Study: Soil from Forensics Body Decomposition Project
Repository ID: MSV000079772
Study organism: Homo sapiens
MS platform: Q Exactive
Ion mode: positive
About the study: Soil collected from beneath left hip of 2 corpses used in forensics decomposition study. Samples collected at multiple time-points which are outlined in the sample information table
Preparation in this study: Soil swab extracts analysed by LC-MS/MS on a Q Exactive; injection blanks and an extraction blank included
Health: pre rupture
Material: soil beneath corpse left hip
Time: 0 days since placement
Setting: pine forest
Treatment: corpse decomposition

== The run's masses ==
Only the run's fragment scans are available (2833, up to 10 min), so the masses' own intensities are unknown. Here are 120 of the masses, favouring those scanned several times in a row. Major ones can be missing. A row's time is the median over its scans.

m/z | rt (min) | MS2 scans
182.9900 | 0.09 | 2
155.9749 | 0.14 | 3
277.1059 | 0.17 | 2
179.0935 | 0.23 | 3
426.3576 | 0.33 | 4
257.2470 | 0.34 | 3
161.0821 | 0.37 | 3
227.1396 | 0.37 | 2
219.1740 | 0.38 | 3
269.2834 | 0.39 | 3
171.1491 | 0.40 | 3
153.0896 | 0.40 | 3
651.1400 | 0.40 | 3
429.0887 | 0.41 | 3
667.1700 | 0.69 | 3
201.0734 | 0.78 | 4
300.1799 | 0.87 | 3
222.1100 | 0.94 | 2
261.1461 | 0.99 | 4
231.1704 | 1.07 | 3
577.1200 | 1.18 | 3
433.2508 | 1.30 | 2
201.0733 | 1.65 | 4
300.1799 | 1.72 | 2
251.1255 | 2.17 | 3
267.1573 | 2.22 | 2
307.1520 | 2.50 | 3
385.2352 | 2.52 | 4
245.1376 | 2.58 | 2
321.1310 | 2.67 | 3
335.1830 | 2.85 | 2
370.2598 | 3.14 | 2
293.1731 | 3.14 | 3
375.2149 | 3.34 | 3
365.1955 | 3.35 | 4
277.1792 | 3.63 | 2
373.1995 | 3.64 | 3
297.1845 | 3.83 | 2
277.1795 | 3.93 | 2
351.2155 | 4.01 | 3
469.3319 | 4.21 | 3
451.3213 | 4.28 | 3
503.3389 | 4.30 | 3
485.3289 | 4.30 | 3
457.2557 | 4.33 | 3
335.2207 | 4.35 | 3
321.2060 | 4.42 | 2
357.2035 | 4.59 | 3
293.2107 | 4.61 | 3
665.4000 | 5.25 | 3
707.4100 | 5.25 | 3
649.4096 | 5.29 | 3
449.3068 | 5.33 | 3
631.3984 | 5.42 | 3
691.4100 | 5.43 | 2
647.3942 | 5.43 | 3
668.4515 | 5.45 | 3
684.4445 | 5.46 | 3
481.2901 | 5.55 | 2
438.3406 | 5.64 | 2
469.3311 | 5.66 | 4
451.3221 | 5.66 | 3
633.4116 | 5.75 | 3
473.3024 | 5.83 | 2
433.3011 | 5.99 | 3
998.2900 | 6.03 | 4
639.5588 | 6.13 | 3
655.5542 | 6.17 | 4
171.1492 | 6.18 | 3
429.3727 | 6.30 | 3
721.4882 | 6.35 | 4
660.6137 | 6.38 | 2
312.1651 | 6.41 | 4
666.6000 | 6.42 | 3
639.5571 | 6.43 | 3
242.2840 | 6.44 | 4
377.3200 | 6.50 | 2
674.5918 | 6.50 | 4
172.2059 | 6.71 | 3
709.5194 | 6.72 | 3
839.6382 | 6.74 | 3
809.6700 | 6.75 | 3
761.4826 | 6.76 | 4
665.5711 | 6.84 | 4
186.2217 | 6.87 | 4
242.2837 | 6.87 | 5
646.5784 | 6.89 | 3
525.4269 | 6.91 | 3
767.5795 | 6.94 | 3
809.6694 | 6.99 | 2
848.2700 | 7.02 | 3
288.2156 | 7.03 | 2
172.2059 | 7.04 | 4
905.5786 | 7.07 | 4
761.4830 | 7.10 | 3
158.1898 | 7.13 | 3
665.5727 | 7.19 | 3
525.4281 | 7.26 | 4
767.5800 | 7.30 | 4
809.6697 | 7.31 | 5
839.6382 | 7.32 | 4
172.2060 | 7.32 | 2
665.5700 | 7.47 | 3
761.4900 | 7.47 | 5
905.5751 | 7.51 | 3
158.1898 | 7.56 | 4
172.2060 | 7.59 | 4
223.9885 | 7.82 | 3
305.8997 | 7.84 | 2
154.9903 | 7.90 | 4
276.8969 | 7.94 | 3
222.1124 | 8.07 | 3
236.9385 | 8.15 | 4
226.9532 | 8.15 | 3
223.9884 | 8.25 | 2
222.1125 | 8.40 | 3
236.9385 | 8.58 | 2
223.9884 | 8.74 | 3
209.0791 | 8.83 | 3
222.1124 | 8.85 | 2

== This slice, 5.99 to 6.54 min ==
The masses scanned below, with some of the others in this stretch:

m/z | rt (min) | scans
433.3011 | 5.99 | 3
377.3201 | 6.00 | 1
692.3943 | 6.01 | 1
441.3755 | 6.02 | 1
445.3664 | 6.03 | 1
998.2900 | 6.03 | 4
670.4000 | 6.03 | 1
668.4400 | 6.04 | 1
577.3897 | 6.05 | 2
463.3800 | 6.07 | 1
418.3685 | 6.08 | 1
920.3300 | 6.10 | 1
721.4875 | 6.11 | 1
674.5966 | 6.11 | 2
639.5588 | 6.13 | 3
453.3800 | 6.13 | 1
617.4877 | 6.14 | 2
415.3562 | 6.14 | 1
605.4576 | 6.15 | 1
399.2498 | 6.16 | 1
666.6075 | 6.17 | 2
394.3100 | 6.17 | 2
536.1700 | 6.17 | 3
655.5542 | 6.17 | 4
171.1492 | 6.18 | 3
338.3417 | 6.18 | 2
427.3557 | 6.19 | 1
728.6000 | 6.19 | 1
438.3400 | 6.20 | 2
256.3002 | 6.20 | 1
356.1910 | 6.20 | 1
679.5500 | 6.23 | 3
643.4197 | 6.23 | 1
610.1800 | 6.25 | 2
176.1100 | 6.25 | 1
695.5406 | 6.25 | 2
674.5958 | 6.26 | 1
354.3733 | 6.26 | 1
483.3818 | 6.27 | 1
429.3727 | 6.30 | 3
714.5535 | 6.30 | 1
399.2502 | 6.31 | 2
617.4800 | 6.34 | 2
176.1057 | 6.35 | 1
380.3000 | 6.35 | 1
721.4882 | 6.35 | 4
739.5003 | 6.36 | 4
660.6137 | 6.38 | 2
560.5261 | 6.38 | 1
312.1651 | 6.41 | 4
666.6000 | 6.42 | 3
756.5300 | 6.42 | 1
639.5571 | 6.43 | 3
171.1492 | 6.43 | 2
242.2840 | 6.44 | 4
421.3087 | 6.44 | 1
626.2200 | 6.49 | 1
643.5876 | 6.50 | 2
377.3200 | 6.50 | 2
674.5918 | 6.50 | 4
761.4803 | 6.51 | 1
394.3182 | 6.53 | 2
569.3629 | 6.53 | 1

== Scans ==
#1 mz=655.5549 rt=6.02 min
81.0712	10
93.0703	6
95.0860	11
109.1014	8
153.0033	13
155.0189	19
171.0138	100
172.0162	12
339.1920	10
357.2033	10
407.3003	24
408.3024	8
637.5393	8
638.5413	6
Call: Fragments with one fitting formula: 109.1014 C8H13+, 95.0860 C7H11+, 93.0703 C7H9+. No formula scored well. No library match.

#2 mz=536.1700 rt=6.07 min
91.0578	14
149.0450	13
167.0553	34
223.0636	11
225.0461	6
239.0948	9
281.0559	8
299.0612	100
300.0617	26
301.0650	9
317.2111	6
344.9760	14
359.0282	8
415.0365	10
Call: Reads as siloxane background ion.

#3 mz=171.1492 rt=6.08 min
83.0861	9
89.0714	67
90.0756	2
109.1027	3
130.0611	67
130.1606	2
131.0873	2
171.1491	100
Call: Ion C9H19N2O+, likely [M+H]+ of C9H18N2O; structure open.
Possible structures for C9H18N2O [M+H]+ (probability): 2-amino-N-cyclohexylpropanamide, CC(N)C(=O)NC1CCCCC1: 0.24; 1-Cyclohexyl-3-ethylurea, CCNC(=O)NC1CCCCC1: 0.12; none of these: 0.64

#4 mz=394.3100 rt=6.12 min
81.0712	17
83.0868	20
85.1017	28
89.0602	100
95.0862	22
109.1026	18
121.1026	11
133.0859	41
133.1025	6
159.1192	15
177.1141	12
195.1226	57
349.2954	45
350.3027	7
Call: Tentative composition C27H40NO+. A better scan would help confirm this. Much of the strong signal is not assigned to this ion.

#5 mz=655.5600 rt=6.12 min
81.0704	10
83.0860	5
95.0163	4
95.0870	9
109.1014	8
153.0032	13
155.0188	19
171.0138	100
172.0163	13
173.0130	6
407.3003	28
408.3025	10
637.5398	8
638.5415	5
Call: Fragments with one fitting formula: 109.1014 C8H13+, 81.0704 C6H9+. No formula scored well. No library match.

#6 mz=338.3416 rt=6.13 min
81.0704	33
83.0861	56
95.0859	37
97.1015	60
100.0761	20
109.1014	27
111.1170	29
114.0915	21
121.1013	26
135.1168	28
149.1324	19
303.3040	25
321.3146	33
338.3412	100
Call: Losses from the precursor: NH3 to 321.3146, H2O + NH3 to 303.3040. Ion C22H44NO+, likely [M+H]+ of C22H43NO; structure open. Class: Fatty Acyls.

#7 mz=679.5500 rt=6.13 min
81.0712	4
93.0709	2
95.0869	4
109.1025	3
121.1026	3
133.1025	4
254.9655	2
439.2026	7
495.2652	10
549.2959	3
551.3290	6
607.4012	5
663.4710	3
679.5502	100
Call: No formula scored well. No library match.

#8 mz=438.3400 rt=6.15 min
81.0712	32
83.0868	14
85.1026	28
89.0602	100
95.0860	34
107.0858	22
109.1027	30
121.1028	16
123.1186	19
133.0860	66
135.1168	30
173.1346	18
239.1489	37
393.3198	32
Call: Losses from the precursor: CH3NO to 393.3198. Fragments with one fitting formula: 135.1168 C10H15+, 107.0858 C8H11+, 95.0860 C7H11+, 89.0602 C4H9O2+. Possible markers: 89.0602 (polyethylene glycol unit). Tentative formulas, best first: C22H48NO7+ 0.12. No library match.

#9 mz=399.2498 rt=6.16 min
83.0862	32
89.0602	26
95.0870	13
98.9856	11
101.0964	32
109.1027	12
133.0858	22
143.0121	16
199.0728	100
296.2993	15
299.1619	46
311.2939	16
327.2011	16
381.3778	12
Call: Peaks explained: 299.1619 C12H28O6P+, 199.0728 C6H16O5P+, 83.0862 C6H11+. Tentatively Tri(butoxyethyl)phosphate, CCCCOCCOP(=O)(OCCOCCCC)OCCOCCCC (C18H39O7P, [M+H]+). Class: Organic phosphoric acids and derivatives.
Possible structures for C18H39O7P [M+H]+ (probability): Tri(butoxyethyl)phosphate, CCCCOCCOP(=O)(OCCOCCCC)OCCOCCCC: 0.61; tris[1-(2-methylpropoxy)ethyl] phosphate, CC(C)COC(C)OP(=O)(OC(C)OCC(C)C)OC(C)OCC(C)C: 0.12; none of these: 0.27

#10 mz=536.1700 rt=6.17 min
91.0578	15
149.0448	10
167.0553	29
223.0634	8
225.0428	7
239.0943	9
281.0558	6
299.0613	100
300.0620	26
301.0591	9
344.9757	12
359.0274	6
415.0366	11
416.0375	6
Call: Reads as siloxane background ion.

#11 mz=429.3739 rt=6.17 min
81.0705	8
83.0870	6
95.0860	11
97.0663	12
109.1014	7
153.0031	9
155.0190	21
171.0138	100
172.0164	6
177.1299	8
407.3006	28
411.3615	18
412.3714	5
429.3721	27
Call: Composition C29H49O2+; not identified further. A better scan would help confirm this. Much of the strong signal is not assigned to this ion.

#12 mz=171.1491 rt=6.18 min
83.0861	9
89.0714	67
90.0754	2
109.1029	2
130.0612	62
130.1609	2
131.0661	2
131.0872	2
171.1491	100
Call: Fragments: 89.0714 C3H9N2O+, 83.0861 C6H11+. Ion C9H19N2O+, likely [M+H]+ of C9H18N2O; structure open.
Possible structures for C9H18N2O [M+H]+ (probability): 3-amino-N-cyclohexylpropanamide, NCCC(=O)NC1CCCCC1: 0.21; 3-amino-N-(1-methylcyclopentyl)propanamide, CC1(NC(=O)CCN)CCCC1: 0.05; 2-amino-N-cyclohexylpropanamide, CC(N)C(=O)NC1CCCCC1: 0.03; 3-Cyclohexyl-1,1-dimethylurea, CN(C)C(=O)NC1CCCCC1: 0.03; none of these: 0.68

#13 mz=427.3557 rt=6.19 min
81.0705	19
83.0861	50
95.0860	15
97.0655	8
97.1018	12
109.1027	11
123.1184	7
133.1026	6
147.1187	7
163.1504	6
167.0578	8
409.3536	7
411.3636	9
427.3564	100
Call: Composition C29H47O2+; not identified further. Class: Steroids and steroid derivatives. A better scan would help confirm this.
Possible structures for C29H46O2 [M+H]+ (probability): 6-Hydroxystigmasta-4,22-dien-3-one, CCC(C=CC(C)C1CCC2C3CC(O)C4=CC(=O)CCC4(C)C3CCC12C)C(C)C: 0.14; 7-Oxostigmasterol, CCC(C=CC(C)C1CCC2C3C(=O)C=C4CC(O)CCC4(C)C3CCC12C)C(C)C: 0.06; none of these: 0.80

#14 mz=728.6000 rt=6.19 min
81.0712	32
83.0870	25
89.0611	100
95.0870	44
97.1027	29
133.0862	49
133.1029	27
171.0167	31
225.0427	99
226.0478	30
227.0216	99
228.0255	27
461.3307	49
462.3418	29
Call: Tentative composition C42H82NO8+. The call may need more than this one scan.

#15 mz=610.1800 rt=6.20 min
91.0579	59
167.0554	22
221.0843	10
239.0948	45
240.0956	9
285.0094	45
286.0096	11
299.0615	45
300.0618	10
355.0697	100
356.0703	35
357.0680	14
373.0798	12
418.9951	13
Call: Reads as siloxane background ion.

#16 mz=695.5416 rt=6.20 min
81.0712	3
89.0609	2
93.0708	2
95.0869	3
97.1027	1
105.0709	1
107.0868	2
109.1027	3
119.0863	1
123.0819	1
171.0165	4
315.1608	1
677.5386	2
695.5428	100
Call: Reads as inorganic or metal-containing ion. A better scan would help confirm this.

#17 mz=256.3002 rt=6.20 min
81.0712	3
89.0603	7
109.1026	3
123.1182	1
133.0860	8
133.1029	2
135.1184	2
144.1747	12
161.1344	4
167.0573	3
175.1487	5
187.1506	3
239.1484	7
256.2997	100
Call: Composition C17H38N+; not identified further. A better scan would help confirm this.

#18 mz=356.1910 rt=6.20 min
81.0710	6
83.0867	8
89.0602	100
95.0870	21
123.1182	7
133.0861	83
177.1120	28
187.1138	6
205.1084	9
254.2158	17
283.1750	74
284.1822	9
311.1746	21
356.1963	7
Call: Tentative composition C14H30NO9+. The call may need more than this one scan.

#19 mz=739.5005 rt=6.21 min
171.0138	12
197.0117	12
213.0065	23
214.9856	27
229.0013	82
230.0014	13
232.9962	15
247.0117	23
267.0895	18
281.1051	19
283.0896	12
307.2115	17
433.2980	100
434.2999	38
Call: Tentative formulas, best first: C40H72N2O8P+ 0.18. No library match.

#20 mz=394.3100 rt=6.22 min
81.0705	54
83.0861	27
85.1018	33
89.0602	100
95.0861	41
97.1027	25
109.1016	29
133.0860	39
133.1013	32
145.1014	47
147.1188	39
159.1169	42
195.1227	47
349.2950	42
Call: Fragments: 145.1014 C11H13+, 81.0705 C6H9+. Tentative composition C27H40NO+. Much of the strong signal is not assigned to this ion.

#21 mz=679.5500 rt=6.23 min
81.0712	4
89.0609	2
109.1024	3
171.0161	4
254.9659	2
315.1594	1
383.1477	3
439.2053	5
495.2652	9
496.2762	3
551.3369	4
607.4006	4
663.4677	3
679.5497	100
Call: No formula scored well. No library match.

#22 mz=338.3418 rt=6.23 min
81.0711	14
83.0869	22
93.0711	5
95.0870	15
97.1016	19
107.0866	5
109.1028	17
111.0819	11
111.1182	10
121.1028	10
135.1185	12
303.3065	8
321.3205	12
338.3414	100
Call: Ion C22H44NO+, likely [M+H]+ of C22H43NO; structure open.

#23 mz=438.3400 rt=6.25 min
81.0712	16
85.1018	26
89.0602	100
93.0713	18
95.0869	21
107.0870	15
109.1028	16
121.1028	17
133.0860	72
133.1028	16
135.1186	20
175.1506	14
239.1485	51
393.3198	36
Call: Losses from the precursor: CH3NO to 393.3198. Fragments with one fitting formula: 89.0602 C4H9O2+, 85.1018 C6H13+. Possible markers: 89.0602 (polyethylene glycol unit). Tentative formulas, best first: C22H48NO7+ 0.12. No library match.

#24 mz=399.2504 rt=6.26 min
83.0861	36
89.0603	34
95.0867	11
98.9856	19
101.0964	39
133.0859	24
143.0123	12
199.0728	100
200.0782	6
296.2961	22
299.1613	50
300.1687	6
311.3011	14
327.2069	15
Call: Likely Tri(butoxyethyl)phosphate, CCCCOCCOP(=O)(OCCOCCCC)OCCOCCCC or a close isomer (C18H39O7P, [M+H]+). Class: Organic phosphoric acids and derivatives.
Possible structures for C18H39O7P [M+H]+ (probability): Tri(butoxyethyl)phosphate, CCCCOCCOP(=O)(OCCOCCCC)OCCOCCCC: 0.44; none of these: 0.56

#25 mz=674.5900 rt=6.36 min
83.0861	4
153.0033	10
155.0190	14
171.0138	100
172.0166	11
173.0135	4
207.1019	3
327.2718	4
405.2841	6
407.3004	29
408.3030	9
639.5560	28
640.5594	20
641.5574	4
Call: Losses from the precursor: H2O + NH3 to 639.5560. Tentative formulas, best first: C43H80NO2S+ 0.56. Assuming C43H80NO2S+: peaks explained: 639.5560 C43H75OS+, 405.2841 C25H41O2S+, 83.0861 C6H11+. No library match.

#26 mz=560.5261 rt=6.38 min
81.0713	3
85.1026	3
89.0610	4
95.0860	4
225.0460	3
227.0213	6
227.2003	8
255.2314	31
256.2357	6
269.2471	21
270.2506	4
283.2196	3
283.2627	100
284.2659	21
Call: Peaks explained: 283.2627 C18H35O2+, 269.2471 C17H33O2+, 255.2314 C16H31O2+, 227.2003 C14H27O2+. Tentative composition C33H70NO5+.

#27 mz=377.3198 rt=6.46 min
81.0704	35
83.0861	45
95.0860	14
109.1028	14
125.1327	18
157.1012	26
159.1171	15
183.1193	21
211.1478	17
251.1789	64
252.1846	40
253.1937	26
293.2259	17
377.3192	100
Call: Composition C28H41+; not identified further. Class: Steroids and steroid derivatives.
Possible structures (probability): CC(C)C(C)C=CC(C)C1CCC2C3=CC=C4C=CCCC4(C)C3=CCC21C as [M+H]+: 0.10; 1alpha-hydroxyvitamin D2, C=C1C(=CC=C2CCCC3(C)C2CCC3C(C)C=CC(C)C(C)C)CC(O)CC1O as [M+H-2H2O]+: 0.03; none of these: 0.87

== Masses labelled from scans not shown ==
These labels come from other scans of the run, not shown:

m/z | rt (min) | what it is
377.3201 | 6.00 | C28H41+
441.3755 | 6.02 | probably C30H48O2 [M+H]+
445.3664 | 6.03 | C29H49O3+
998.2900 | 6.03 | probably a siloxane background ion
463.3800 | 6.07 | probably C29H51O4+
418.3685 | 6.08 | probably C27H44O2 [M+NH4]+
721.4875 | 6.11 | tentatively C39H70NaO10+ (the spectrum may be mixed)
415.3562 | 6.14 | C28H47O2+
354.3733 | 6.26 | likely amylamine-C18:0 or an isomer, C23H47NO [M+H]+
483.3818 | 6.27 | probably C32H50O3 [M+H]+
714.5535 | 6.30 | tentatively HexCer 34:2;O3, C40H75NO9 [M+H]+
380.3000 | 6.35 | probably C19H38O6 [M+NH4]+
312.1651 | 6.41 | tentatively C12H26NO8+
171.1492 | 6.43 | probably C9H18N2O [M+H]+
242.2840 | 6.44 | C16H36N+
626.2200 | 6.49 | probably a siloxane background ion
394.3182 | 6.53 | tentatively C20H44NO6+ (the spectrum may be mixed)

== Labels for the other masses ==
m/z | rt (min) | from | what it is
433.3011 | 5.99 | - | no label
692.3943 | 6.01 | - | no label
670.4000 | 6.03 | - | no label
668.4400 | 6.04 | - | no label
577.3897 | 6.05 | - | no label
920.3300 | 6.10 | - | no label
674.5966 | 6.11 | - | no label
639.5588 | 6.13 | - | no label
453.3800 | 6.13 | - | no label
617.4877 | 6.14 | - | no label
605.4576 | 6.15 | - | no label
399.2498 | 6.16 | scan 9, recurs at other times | tentatively Tri(butoxyethyl)phosphate, C18H39O7P [M+H]+, usually a lab contaminant (perhaps background, or a peak's tail)
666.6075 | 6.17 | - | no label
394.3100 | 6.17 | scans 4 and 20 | tentatively C27H40NO+ (the spectrum may be mixed)
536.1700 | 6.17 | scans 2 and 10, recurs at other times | probably a siloxane background ion (perhaps background, or a peak's tail)
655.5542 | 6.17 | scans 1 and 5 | no label
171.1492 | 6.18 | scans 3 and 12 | probably C9H18N2O [M+H]+
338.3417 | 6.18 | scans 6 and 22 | probably C22H43NO [M+H]+
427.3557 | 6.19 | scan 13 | probably C29H47O2+
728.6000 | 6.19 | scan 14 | tentatively C42H82NO8+
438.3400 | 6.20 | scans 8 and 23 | no label
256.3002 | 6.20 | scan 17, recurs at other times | probably C17H38N+ (perhaps background, or a peak's tail)
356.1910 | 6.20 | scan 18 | tentatively C14H30NO9+
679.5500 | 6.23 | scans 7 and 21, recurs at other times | no label (perhaps background, or a peak's tail)
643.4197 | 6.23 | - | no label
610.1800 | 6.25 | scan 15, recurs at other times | probably a siloxane background ion (perhaps background, or a peak's tail)
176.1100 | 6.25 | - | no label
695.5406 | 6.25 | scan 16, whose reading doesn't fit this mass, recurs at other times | no label (perhaps background, or a peak's tail)
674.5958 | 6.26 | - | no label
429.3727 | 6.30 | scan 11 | probably C29H49O2+ (the spectrum may be mixed)
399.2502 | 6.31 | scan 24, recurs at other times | likely Tri(butoxyethyl)phosphate or an isomer, C18H39O7P [M+H]+, usually a lab contaminant (perhaps background, or a peak's tail)
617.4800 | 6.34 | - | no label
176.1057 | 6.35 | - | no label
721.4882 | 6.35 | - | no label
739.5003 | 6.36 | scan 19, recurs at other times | no label (perhaps background, or a peak's tail)
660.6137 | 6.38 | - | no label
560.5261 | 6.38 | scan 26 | tentatively C33H70NO5+
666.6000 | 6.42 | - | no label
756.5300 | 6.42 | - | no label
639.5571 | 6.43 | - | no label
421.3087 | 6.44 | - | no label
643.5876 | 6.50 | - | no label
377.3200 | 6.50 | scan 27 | C28H41+
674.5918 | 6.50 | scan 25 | no label
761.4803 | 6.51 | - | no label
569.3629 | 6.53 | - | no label